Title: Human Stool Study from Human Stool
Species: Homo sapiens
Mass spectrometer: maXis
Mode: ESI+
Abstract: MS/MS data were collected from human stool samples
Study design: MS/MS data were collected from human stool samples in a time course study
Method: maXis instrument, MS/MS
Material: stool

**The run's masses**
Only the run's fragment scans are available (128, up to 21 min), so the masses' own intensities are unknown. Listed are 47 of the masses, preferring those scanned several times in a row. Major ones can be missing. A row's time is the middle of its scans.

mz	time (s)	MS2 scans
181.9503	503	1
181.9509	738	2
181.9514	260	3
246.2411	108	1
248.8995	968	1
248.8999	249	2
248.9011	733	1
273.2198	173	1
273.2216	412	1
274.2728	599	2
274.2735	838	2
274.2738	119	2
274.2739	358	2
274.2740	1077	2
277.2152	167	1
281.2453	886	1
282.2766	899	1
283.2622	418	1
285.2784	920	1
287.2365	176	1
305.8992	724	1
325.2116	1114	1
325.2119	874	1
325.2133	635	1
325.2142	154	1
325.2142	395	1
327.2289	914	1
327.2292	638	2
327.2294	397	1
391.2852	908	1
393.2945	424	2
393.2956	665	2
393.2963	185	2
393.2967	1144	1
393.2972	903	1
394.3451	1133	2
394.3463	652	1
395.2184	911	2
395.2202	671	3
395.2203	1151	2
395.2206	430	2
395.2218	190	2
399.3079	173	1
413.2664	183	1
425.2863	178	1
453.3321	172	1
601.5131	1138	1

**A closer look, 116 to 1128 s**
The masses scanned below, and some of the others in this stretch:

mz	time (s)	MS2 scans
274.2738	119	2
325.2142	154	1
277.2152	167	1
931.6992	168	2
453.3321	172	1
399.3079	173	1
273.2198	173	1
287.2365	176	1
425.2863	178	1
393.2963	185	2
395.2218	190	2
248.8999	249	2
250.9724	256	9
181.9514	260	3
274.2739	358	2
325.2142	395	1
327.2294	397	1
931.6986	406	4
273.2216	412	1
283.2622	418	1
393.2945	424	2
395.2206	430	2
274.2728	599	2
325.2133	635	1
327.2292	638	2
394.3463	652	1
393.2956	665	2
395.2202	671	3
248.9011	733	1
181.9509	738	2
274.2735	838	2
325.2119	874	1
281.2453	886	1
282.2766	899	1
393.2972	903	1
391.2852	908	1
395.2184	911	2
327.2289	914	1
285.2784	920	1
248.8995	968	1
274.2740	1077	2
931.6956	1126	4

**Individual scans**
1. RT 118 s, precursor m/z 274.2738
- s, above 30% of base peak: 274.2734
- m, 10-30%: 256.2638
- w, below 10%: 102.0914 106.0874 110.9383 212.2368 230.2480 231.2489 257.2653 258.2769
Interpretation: Losses from the precursor: H2O to 256.2638. Ion formula C16H36NO2+; adduct and structure open.
Candidates, with the chance of each:
- Palmitic acid, CCCCCCCCCCCCCCCC(=O)O as [M+NH4]+: 0.25
- Lauryldiethanolamine, CCCCCCCCCCCCN(CCO)CCO as [M+H]+: 0.13
- Methyl pentadecanoate, CCCCCCCCCCCCCCC(=O)OC as [M+NH4]+: 0.05
- none of these: 0.57

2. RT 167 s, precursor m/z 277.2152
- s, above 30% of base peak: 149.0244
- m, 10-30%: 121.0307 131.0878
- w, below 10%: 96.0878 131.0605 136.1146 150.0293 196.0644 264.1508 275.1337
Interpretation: Best ion formula, uncertain: C18H29O2+. Some main peaks are unassigned, so the spectrum may be mixed.

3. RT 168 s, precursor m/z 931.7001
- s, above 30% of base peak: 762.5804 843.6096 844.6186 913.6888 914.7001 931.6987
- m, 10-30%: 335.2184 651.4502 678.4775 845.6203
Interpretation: Losses from the precursor: H2O to 913.6888. Peaks explained: 913.6888 C57H94NaO7+, 843.6096 C52H84NaO7+. Best ion formula, uncertain: C57H96NaO8+.

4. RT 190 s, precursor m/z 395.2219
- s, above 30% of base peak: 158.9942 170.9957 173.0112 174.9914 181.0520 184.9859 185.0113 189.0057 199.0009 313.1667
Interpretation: Likely metal adduct ion. A better scan would help confirm this.

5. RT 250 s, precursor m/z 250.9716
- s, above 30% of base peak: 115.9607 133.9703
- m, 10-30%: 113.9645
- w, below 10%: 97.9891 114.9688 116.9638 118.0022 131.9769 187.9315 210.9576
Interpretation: Formula candidates: C7H8ClN2O2S2+, score 0.10.

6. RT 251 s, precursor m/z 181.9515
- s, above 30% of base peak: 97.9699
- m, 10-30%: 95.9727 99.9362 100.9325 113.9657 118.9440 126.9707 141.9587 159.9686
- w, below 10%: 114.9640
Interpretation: Likely inorganic or metal-containing ion.

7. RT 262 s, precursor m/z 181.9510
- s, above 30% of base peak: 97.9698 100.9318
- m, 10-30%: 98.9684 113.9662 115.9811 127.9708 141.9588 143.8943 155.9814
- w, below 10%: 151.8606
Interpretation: Likely inorganic or metal-containing ion. A better scan would help confirm this.

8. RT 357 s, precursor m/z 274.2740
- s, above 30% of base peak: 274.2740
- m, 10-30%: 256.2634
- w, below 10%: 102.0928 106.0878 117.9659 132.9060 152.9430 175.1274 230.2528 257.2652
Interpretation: Losses from the precursor: H2O to 256.2634. Best ion formula, uncertain: C16H36NO2+.

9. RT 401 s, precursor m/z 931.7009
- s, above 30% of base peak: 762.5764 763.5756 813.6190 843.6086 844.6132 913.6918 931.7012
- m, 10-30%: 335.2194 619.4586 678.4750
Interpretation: Losses from the precursor: H2O to 913.6918. Best ion formula, uncertain: C57H96NaO8+.

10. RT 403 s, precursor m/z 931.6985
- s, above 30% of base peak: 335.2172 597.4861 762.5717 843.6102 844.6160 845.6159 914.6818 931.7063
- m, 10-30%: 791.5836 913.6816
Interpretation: Losses from the precursor: H2O to 913.6816. Best ion formula, uncertain: C57H96NaO8+.

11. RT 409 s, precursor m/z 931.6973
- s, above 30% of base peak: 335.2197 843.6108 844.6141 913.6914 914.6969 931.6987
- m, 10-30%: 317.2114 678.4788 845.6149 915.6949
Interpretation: Losses from the precursor: H2O to 913.6914. Best ion formula, uncertain: C57H96NaO8+.

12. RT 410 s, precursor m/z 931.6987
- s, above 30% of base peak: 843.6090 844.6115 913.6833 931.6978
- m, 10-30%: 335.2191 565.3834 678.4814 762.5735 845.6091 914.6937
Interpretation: Losses from the precursor: H2O to 913.6833. Assigned product ions: 913.6833 C57H94NaO7+, 843.6090 C52H84NaO7+. Best ion formula, uncertain: C57H96NaO8+.

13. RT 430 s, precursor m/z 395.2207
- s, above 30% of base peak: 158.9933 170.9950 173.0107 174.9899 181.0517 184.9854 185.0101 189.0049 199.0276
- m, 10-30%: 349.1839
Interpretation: Likely metal adduct ion. A better scan would help confirm this.

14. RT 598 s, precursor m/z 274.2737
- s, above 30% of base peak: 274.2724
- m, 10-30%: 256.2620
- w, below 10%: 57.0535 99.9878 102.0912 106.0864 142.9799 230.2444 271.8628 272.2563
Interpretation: Losses from the precursor: H2O to 256.2620. Best ion formula, uncertain: C16H36NO2+.

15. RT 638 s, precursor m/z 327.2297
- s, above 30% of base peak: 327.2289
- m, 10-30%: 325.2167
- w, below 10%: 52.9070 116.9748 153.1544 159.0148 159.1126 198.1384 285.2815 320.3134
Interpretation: Best ion formula, uncertain: C20H32NaO2+. Another ion of the same compound would help confirm this.

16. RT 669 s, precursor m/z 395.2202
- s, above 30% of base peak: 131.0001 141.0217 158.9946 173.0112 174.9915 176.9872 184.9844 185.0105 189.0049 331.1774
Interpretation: Likely metal adduct ion. A better scan would help confirm this.

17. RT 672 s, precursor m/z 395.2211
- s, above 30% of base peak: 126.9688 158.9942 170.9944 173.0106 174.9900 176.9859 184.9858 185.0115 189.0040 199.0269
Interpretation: Likely metal adduct ion. A better scan would help confirm this.

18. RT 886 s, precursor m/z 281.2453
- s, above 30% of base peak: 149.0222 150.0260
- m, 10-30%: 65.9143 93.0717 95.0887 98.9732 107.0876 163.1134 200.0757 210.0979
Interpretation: Unassigned.

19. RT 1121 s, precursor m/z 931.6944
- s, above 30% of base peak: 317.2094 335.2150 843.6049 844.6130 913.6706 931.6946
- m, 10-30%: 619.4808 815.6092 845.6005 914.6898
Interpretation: Best ion formula, uncertain: C57H96NaO8+.

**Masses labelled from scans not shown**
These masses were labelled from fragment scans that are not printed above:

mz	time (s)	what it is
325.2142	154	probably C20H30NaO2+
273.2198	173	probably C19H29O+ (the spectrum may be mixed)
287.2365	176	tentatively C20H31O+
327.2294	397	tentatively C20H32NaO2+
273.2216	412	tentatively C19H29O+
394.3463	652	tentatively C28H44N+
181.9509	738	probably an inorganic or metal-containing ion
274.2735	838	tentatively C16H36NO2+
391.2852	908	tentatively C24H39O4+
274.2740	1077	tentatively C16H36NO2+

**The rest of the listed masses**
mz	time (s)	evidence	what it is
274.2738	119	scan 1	C16H36NO2+
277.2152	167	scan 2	tentatively C18H29O2+ (the spectrum may be mixed)
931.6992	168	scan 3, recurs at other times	tentatively C57H96NaO8+ (perhaps background, or a peak's tail)
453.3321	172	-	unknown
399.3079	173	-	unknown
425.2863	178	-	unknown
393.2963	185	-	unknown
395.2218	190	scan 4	probably a metal adduct ion
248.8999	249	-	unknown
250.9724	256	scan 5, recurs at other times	unknown (perhaps background, or a peak's tail)
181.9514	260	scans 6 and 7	probably an inorganic or metal-containing ion
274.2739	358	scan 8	tentatively C16H36NO2+
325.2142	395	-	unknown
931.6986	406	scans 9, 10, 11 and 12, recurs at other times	tentatively C57H96NaO8+ (perhaps background, or a peak's tail)
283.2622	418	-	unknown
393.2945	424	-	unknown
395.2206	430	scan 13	probably a metal adduct ion
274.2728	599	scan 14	tentatively C16H36NO2+
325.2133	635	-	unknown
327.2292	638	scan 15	tentatively C20H32NaO2+
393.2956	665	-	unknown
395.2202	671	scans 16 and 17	probably a metal adduct ion
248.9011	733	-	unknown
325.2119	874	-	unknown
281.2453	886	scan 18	unknown
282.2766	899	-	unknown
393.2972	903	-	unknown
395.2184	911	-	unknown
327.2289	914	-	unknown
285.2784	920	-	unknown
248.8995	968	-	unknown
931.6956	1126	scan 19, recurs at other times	tentatively C57H96NaO8+ (perhaps background, or a peak's tail)